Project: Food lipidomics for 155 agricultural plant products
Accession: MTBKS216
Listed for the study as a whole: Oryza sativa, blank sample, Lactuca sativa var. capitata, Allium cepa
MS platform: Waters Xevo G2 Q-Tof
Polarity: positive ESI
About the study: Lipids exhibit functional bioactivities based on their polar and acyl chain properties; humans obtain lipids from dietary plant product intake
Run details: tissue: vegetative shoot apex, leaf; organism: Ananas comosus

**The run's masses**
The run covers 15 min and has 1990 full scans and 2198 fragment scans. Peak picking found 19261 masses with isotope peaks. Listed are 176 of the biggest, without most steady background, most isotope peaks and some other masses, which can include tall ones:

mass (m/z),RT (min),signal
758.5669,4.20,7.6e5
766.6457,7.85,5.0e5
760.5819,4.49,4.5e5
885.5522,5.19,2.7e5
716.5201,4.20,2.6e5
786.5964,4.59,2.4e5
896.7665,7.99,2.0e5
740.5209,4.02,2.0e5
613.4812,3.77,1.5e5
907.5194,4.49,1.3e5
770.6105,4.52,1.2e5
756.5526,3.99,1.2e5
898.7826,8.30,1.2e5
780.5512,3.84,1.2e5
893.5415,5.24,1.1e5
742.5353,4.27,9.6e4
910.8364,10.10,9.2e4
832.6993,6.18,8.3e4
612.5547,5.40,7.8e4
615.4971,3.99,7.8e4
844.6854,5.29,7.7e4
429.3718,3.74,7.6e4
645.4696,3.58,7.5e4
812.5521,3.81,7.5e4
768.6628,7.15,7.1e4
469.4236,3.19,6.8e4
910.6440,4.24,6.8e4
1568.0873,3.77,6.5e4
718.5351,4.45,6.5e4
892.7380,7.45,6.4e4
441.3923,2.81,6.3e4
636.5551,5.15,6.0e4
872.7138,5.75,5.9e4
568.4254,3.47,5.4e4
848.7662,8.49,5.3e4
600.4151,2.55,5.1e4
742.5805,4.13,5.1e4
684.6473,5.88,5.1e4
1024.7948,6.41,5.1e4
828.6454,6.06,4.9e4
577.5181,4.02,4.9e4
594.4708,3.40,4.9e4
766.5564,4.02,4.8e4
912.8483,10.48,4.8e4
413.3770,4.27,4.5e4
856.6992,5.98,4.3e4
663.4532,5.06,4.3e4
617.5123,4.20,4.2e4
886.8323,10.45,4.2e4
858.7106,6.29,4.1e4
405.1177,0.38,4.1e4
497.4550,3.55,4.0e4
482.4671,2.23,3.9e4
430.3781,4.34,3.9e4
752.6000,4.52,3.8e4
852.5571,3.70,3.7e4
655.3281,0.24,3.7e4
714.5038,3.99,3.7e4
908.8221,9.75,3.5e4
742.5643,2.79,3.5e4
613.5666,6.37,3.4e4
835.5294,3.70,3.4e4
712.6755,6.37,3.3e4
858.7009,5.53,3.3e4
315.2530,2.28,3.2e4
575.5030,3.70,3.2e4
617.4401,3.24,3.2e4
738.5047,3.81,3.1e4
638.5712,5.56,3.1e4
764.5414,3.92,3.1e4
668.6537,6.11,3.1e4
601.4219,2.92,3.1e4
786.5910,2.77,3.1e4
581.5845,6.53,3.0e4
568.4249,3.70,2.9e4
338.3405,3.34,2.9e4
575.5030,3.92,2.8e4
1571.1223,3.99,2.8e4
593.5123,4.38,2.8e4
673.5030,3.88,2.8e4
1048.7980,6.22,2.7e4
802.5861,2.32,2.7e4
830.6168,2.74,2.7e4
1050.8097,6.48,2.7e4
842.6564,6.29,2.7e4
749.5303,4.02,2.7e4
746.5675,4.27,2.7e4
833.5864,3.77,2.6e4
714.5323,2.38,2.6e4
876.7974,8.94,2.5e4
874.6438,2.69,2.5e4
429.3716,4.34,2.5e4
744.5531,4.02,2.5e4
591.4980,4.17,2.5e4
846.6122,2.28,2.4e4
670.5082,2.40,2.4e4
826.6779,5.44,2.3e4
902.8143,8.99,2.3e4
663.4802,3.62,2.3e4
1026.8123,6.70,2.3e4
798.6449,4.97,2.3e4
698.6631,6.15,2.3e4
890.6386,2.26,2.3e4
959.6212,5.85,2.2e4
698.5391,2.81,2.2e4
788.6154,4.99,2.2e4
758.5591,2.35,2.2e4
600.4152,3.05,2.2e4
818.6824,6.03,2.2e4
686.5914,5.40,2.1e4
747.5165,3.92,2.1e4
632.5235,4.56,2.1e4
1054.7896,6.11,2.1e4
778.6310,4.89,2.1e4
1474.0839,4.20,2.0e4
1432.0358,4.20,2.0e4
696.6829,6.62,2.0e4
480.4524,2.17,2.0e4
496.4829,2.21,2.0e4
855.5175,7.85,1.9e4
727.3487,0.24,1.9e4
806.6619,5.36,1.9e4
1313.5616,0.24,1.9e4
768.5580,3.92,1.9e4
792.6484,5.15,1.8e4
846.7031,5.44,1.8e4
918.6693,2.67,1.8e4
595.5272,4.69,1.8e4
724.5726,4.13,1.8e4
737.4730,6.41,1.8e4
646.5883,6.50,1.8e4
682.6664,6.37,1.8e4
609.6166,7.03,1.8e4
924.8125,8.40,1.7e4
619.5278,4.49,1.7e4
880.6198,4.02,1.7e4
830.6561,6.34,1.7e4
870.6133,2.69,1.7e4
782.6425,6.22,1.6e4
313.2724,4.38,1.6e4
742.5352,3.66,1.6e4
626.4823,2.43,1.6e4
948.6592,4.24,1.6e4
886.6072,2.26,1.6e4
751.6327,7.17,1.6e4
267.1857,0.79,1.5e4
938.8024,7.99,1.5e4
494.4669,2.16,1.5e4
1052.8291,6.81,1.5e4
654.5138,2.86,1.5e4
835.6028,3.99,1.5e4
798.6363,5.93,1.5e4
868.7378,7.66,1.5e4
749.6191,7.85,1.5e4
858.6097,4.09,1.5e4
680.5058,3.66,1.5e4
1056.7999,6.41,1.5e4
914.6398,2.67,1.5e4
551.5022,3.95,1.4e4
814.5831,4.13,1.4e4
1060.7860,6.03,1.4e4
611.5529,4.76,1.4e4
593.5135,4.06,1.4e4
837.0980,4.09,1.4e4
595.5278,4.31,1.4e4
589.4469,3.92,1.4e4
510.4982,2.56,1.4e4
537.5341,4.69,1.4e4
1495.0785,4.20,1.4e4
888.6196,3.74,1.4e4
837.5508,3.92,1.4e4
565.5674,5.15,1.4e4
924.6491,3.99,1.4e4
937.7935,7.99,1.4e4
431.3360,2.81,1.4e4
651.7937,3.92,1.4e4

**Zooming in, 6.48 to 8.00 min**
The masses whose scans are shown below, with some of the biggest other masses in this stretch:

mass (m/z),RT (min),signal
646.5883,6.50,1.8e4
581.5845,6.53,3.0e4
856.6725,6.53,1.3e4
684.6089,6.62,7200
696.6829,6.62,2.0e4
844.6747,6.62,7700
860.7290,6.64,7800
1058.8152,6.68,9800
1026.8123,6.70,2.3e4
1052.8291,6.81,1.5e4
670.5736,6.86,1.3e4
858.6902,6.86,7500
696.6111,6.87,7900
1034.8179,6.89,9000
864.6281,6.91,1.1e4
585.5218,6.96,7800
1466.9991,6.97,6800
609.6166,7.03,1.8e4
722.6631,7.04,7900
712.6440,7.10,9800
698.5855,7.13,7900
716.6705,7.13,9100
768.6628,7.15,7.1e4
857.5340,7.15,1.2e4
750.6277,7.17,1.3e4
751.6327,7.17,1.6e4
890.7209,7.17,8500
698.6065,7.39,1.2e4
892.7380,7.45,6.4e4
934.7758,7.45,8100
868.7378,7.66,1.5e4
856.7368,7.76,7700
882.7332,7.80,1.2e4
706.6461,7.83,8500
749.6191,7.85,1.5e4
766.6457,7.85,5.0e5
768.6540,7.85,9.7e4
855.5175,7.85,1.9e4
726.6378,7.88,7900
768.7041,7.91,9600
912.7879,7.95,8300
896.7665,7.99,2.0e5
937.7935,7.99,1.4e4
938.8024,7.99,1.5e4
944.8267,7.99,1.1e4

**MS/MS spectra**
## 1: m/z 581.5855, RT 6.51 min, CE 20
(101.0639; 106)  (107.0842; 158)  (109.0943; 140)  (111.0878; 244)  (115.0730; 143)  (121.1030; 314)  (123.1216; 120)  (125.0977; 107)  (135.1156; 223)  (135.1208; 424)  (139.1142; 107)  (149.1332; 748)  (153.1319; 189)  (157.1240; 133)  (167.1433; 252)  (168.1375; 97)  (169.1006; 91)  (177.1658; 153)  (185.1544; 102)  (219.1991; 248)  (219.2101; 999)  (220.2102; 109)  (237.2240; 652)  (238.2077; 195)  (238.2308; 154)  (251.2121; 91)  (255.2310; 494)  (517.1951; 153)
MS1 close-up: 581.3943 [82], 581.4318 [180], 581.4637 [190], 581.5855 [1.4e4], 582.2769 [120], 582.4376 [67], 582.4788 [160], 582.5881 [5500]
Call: Small ions: 169.1006 C13H13+, 149.1332 C11H17+. Formula: undetermined. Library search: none.

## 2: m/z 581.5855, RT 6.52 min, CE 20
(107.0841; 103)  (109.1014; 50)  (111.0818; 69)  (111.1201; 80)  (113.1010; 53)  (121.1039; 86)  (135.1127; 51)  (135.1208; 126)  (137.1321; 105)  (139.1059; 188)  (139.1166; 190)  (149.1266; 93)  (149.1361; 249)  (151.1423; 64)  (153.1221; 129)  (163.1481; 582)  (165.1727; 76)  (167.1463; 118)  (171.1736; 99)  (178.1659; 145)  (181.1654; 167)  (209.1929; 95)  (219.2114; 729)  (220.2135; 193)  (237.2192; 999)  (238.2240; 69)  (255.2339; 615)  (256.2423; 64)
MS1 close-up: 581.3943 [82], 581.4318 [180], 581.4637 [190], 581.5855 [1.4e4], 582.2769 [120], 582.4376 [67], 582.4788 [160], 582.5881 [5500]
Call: Small ions: 163.1481 C12H19+, 137.1321 C10H17+. Formula: undetermined. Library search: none.

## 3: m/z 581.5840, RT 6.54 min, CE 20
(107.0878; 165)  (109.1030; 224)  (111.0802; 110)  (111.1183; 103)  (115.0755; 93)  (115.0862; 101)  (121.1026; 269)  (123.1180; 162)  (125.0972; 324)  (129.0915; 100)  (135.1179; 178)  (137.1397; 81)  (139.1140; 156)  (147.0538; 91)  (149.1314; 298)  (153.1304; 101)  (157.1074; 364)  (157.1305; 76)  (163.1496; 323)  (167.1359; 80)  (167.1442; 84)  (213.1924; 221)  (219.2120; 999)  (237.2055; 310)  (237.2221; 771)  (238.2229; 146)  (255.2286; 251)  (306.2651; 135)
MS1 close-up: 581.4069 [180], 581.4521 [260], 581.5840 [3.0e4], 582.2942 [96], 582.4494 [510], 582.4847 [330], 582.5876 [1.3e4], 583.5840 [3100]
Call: Small ions: 167.1442 C11H19O+, 135.1179 C10H15+, 129.0915 C7H13O2+, 125.0972 C8H13O+, 123.1180 C9H15+, 115.0862 C5H11N2O+. Formula: undetermined. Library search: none.

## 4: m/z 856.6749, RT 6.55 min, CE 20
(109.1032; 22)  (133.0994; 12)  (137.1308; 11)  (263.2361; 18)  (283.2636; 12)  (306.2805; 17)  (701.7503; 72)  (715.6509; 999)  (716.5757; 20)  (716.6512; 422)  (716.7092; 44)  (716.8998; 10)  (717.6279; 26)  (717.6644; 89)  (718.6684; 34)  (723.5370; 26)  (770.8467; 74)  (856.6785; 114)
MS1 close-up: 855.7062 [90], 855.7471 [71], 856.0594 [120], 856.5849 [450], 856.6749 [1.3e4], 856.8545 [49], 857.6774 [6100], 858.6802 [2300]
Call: The ion is C49H95NO8P+. Class: Glycerophospholipids.

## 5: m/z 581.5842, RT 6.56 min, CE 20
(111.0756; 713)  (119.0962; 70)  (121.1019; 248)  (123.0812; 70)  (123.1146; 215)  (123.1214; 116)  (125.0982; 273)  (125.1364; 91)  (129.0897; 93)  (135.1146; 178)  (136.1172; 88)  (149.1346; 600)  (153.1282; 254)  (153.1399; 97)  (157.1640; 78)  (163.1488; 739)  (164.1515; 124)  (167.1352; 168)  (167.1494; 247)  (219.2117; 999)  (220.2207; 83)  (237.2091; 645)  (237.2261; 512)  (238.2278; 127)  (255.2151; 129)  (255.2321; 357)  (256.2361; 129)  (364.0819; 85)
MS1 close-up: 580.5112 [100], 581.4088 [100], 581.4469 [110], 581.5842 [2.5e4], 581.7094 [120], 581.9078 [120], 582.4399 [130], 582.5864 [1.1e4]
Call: Small ions: 163.1488 C12H19+, 153.1282 C10H17O+, 123.0812 C8H11O+, 121.1019 C9H13+. Formula: undetermined. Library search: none.

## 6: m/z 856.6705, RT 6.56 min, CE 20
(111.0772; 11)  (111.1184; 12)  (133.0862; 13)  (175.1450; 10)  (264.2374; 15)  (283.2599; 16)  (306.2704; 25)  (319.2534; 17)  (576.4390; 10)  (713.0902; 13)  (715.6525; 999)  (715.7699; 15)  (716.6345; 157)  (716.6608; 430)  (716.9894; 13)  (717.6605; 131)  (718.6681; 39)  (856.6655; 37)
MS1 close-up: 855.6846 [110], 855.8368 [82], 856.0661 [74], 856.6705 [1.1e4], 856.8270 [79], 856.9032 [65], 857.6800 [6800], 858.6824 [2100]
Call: Likely formula C49H94NO8P ([M+H]+, ion C49H95NO8P+). Class: Glycerophospholipids.
Peak formulas, by exact mass:
716.6345 C42H87NO5P+

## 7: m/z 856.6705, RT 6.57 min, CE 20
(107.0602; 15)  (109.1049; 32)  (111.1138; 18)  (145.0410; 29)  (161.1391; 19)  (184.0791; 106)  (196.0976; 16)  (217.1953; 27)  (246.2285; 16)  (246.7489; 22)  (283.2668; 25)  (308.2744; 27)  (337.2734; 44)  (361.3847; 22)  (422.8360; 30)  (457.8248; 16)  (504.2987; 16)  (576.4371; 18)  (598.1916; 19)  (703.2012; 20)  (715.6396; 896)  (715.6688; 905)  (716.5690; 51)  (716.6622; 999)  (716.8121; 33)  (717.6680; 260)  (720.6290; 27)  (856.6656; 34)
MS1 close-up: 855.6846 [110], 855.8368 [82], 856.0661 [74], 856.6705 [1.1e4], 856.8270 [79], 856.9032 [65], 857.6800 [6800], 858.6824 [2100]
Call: The ion is C49H95NO8P+. Class: Glycerophospholipids. This scan alone may not settle the call.
Peak formulas, by exact mass:
337.2734 C21H37O3+

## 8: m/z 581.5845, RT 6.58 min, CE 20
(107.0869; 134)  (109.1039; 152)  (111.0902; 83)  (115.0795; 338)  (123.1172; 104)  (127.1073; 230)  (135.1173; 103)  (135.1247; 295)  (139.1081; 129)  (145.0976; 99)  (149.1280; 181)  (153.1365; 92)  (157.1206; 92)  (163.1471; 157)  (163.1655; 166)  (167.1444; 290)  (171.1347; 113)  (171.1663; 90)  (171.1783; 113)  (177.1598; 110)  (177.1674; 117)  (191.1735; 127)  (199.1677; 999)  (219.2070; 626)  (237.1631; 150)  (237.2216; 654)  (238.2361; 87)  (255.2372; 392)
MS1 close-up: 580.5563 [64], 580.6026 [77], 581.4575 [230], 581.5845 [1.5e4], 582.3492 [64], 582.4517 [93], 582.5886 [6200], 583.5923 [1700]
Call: Small ions: 149.1280 C6H17N2O2+, 135.1173 C10H15+, 123.1172 C9H15+. Formula: undetermined. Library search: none.

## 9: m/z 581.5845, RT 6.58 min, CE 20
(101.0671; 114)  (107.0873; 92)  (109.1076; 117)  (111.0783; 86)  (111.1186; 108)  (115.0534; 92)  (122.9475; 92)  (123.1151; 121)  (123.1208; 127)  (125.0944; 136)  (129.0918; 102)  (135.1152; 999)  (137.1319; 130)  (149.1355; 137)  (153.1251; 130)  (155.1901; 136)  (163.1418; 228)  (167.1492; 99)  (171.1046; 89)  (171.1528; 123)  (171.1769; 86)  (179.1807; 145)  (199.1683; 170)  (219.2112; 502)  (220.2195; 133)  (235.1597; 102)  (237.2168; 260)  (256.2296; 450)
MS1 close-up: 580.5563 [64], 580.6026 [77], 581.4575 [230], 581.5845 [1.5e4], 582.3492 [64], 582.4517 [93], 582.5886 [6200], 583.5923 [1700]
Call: Small ions: 137.1319 C10H17+, 129.0918 C7H13O2+. Formula: undetermined. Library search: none.

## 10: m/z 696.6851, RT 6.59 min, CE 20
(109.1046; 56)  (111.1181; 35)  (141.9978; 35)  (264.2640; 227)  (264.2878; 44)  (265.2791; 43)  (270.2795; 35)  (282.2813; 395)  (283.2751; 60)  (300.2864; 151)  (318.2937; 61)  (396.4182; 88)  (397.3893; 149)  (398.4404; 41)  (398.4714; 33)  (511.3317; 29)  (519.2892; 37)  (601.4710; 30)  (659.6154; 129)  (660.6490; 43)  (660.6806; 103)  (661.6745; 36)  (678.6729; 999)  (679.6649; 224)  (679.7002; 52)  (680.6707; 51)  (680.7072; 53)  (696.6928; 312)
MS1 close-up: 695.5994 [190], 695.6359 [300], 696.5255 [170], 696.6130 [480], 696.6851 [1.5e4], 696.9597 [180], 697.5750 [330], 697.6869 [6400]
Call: Tentatively the lipid Cer 44:0;O3 (C44H89NO4, [M+H]+).
Peak formulas, by exact mass:
696.6928 C44H90NO4+ precursor
679.6649 C44H87O4+
678.6729 C44H88NO3+
396.4182 C26H54NO+

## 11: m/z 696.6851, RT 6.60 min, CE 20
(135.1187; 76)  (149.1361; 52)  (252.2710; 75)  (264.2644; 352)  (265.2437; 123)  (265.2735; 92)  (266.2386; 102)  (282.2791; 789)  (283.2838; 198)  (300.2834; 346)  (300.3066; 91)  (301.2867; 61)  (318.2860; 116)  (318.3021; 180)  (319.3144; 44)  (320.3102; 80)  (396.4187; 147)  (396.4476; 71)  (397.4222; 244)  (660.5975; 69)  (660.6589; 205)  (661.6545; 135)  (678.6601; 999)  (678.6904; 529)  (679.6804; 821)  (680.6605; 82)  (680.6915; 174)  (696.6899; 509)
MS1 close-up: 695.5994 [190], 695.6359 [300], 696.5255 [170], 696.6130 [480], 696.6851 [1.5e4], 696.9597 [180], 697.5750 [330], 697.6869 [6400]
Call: The ion is C44H90NO4+.

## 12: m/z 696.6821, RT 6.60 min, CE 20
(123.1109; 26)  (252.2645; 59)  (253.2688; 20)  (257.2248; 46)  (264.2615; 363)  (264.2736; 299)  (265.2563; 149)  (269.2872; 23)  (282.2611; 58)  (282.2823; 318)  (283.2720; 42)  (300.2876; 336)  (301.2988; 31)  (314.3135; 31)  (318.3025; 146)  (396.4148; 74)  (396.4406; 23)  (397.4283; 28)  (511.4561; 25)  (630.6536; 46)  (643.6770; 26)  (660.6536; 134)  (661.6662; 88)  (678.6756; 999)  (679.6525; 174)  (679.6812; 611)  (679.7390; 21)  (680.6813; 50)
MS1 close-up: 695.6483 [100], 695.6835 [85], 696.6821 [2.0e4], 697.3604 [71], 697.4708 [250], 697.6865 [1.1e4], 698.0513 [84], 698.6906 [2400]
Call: Probably Cer 44:0;O3, C44H89NO4, as [M+H]+. This scan alone may not settle the call.
Peak formulas, by exact mass:
678.6756 C44H88NO3+
630.6536 C43H84NO+
318.3025 C18H40NO3+
300.2876 C18H38NO2+
257.2248 C19H29+

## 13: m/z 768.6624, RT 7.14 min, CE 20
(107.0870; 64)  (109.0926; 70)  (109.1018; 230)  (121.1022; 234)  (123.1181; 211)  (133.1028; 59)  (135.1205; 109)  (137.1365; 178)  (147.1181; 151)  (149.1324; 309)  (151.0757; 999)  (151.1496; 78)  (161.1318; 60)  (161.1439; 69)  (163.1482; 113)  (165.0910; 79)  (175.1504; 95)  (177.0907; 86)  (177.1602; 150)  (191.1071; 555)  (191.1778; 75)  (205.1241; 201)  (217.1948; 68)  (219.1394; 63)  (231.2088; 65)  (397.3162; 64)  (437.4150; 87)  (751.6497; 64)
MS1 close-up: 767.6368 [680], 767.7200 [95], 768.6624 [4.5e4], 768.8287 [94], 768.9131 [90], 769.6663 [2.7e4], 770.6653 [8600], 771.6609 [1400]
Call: Likely formula C53H82O2 ([M+NH4]+, ion C53H86NO2+). Class: Prenol lipids.
Peak formulas, by exact mass:
437.4150 C32H53+
219.1394 C14H19O2+
217.1948 C16H25+
191.1071 C12H15O2+
177.0907 C11H13O2+
165.0910 C10H13O2+
163.1482 C12H19+
161.1318 C12H17+
151.0757 C9H11O2+
149.1324 C11H17+
121.1022 C9H13+
109.1018 C8H13+
Ranked candidates for C53H82O2 [M+NH4]+:
plastochromanol 8, CC(C)=CCCC(C)=CCCC(C)=CCCC(C)=CCCC(C)=CCCC(C)=CCCC(C)=CCCC(C)=CCCC1(C)CCc2cc(O)c(C)c(C)c2O1 0.18
plastoquinol-9, CC(C)=CCCC(C)=CCCC(C)=CCCC(C)=CCCC(C)=CCCC(C)=CCCC(C)=CCCC(C)=CCCC(C)=CCc1cc(O)c(C)c(C)c1O 0.12
other 0.70

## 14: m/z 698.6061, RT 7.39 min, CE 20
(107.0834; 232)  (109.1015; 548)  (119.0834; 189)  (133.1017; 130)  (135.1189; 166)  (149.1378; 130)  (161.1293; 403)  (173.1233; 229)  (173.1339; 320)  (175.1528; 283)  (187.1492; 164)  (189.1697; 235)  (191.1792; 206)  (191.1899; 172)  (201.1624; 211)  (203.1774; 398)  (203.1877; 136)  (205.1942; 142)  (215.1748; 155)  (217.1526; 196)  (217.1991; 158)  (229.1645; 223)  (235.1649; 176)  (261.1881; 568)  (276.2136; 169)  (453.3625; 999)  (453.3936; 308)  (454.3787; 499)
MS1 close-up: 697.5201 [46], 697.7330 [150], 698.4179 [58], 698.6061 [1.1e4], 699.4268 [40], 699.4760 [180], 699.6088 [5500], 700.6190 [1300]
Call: Tentative composition C45H80NO4+.

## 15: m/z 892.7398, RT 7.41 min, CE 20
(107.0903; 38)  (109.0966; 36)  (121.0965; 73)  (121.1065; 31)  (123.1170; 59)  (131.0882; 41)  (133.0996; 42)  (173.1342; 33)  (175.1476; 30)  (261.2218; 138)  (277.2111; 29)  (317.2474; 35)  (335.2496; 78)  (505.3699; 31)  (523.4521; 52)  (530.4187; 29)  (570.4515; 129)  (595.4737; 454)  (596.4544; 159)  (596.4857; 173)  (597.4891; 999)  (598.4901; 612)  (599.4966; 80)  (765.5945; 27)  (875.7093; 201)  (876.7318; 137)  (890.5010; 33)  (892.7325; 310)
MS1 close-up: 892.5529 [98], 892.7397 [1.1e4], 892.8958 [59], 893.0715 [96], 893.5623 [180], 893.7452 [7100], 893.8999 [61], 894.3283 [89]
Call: Level 3: TG 54:8 | C57H94O6 | [M+NH4]+. Only the total of carbons and double bonds is known.
Peak formulas, by exact mass:
892.7325 C57H98NO6+ precursor
875.7093 C57H95O6+
597.4891 C39H65O4+
596.4857 C35H66NO6+
595.4737 C39H63O4+
570.4515 C36H60NO4+
523.4521 C36H59O2+
261.2218 C18H29O+
123.1170 C9H15+

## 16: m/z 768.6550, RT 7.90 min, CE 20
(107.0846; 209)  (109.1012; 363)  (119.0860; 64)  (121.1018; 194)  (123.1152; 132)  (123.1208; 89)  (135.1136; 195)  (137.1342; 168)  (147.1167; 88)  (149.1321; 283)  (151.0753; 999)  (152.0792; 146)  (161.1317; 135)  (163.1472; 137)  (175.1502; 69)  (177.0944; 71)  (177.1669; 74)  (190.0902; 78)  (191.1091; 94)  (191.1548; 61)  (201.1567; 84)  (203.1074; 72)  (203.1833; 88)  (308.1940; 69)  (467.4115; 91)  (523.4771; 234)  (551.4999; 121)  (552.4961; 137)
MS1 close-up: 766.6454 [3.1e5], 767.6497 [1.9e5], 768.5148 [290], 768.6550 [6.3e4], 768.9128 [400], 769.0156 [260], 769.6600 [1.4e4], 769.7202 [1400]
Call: Tentative composition C53H84NO2+. What was isolated is the M+2 isotope of that ion.

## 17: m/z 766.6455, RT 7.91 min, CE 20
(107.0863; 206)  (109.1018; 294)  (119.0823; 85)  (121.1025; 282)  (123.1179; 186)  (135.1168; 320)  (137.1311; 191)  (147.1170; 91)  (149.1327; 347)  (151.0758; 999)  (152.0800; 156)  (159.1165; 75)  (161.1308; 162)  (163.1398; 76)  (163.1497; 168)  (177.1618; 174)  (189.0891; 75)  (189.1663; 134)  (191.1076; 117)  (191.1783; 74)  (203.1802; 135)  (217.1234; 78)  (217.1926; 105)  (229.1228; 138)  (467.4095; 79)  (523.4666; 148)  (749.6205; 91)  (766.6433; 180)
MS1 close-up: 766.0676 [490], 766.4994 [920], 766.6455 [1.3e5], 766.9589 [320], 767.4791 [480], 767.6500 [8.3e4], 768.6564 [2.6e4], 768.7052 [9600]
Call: Likely formula C53H80O2 ([M+NH4]+, ion C53H84NO2+).
Peak formulas, by exact mass:
766.6433 C53H84NO2+ precursor
749.6205 C53H81O2+
229.1228 C15H17O2+
217.1234 C14H17O2+
203.1802 C15H23+
191.1783 C14H23+
191.1076 C12H15O2+
159.1165 C12H15+
151.0758 C9H11O2+
149.1327 C11H17+
147.1170 C11H15+
135.1168 C10H15+
123.1179 C9H15+
109.1018 C8H13+
107.0863 C8H11+
Ranked candidates for C53H80O2 [M+NH4]+:
Plastoquinone, CC(C)=CCCC(C)=CCCC(C)=CCCC(C)=CCCC(C)=CCCC(C)=CCCC(C)=CCCC(C)=CCCC(C)=CCC1=CC(=O)C(C)=C(C)C1=O 0.46
CC(C)=CCCC(C)=CCCC(C)=CCCC(C)=CCCC(C)=CCCC=C(C)CCC(C)=CCCC(C)=CCCC(C)=CCC1=CC(=O)C(C)=C(C)C1=O 0.04
other 0.50

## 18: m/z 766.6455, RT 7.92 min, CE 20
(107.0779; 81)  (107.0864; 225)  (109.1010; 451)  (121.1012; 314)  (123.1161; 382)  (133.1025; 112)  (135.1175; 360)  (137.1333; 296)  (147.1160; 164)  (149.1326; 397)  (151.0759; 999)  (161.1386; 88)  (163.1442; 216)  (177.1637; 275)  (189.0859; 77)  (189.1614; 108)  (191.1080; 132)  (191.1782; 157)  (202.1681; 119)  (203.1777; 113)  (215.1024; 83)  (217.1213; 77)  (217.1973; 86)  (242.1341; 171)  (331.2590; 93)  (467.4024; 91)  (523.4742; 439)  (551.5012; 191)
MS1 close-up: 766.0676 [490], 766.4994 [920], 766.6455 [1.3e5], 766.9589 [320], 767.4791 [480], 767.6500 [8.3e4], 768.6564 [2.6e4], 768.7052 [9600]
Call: Tentative composition C53H84NO2+. This scan alone may not settle the call.
Peak formulas, by exact mass:
523.4742 C36H61NO+•
217.1213 C14H17O2+
191.1782 C14H23+
191.1080 C12H15O2+
177.1637 C13H21+
151.0759 C9H11O2+
149.1326 C11H17+
147.1160 C11H15+
137.1333 C10H17+
135.1175 C10H15+
123.1161 C9H15+
121.1012 C9H13+
109.1010 C8H13+
107.0864 C8H11+

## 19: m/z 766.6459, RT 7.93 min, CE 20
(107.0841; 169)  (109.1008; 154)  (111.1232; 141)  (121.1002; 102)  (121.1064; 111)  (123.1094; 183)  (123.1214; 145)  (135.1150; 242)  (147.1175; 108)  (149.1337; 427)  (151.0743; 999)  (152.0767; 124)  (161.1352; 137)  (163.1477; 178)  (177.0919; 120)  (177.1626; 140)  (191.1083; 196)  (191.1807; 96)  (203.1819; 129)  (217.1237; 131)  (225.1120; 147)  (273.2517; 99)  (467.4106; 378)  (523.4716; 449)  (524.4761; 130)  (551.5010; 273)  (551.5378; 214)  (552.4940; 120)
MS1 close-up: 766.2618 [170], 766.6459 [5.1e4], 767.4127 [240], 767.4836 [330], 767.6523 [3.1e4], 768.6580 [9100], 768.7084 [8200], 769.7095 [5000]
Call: Tentative composition C53H84NO2+. This scan alone may not settle the call.
Peak formulas, by exact mass:
552.4940 C38H64O2+•
523.4716 C36H61NO+•
467.4106 C32H53NO+•
217.1237 C14H17O2+
191.1807 C14H23+
177.1626 C13H21+
177.0919 C11H13O2+
163.1477 C12H19+
151.0743 C9H11O2+
147.1175 C11H15+
121.1002 C9H13+
109.1008 C8H13+

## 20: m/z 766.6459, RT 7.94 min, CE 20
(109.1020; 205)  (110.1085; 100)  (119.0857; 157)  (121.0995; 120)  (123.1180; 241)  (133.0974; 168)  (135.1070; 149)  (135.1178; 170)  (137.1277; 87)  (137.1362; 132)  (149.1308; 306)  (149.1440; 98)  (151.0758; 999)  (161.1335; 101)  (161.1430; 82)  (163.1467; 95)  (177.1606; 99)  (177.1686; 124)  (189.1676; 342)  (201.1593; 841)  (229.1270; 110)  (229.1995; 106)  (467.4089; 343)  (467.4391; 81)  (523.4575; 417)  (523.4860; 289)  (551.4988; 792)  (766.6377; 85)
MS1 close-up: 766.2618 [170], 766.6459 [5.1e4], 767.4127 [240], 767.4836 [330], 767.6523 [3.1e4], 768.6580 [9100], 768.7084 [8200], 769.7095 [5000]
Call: Tentative composition C53H84NO2+. This scan alone may not settle the call. Some main peaks are unassigned, so the spectrum may be mixed.

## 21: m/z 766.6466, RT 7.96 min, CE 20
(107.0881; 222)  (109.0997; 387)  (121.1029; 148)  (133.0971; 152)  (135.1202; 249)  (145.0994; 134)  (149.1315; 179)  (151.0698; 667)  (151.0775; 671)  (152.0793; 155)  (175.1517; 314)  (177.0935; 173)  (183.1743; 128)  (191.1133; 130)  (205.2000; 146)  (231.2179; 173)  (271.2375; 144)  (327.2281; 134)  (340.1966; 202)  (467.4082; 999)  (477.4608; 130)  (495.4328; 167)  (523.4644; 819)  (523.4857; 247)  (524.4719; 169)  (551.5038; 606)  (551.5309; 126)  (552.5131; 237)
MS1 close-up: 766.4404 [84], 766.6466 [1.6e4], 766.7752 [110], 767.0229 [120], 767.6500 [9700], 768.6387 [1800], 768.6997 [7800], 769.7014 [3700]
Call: Tentative composition C53H84NO2+. This scan alone may not settle the call. Some main peaks are unassigned, so the spectrum may be mixed.

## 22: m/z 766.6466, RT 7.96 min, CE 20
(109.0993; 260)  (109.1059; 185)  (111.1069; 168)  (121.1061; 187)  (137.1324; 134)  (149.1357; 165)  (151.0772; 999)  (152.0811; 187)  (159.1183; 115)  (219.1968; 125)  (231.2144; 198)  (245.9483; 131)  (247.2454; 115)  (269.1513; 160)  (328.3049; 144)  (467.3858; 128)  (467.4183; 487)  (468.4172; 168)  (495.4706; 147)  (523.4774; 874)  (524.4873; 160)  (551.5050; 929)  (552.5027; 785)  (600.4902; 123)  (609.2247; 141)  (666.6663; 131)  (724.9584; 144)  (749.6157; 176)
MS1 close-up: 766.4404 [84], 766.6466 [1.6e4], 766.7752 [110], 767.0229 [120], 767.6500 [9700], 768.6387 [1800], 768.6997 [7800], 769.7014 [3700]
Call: Tentative composition C53H84NO2+. This scan alone may not settle the call. Some main peaks are unassigned, so the spectrum may be mixed.

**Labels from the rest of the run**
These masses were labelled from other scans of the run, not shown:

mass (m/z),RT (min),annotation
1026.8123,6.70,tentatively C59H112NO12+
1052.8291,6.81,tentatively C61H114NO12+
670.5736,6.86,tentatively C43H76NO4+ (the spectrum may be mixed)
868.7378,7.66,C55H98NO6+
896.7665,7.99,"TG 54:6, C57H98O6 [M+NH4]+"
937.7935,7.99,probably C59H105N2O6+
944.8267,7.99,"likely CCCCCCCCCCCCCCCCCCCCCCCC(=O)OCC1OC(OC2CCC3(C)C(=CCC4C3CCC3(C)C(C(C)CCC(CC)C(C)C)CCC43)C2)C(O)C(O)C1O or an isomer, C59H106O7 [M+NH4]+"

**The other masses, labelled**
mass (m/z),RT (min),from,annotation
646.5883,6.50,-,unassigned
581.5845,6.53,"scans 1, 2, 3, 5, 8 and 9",unassigned
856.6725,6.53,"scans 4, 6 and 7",probably C49H94NO8P [M+H]+
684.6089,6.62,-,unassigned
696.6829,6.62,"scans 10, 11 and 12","likely Cer 44:0;O3, C44H89NO4 [M+H]+"
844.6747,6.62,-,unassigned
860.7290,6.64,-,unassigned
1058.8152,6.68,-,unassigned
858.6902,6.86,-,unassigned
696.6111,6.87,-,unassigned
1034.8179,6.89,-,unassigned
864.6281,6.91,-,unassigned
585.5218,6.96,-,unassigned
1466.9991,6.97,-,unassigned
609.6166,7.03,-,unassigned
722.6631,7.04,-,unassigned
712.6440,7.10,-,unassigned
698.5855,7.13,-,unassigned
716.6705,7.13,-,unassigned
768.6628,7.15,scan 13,probably C53H82O2 [M+NH4]+
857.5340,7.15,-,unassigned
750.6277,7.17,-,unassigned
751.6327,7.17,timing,probably [M+H]+ of the molecule that gives 768.6628 (C53H82O2)
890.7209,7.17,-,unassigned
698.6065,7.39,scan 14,tentatively C45H80NO4+
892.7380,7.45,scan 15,"TG 54:8, C57H94O6 [M+NH4]+"
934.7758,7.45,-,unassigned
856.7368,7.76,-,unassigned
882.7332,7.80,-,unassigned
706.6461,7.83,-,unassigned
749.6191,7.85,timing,probably [M+H]+ of the molecule that gives 766.6457 (C53H80O2)
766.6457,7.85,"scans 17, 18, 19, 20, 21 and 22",probably C53H80O2 [M+NH4]+
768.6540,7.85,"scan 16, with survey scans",probably an isotope peak of 766.6457
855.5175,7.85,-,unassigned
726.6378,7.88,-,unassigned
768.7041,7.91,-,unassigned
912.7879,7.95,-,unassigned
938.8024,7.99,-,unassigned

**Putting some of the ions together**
- At 7.15 min, 2 masses probably come from one molecule, C53H82O2: 768.6628 [M+NH4]+ and 751.6327 [M+H]+.
- At 7.85 min, 2 masses probably come from one molecule, C53H80O2: 766.6457 [M+NH4]+ and 749.6191 [M+H]+.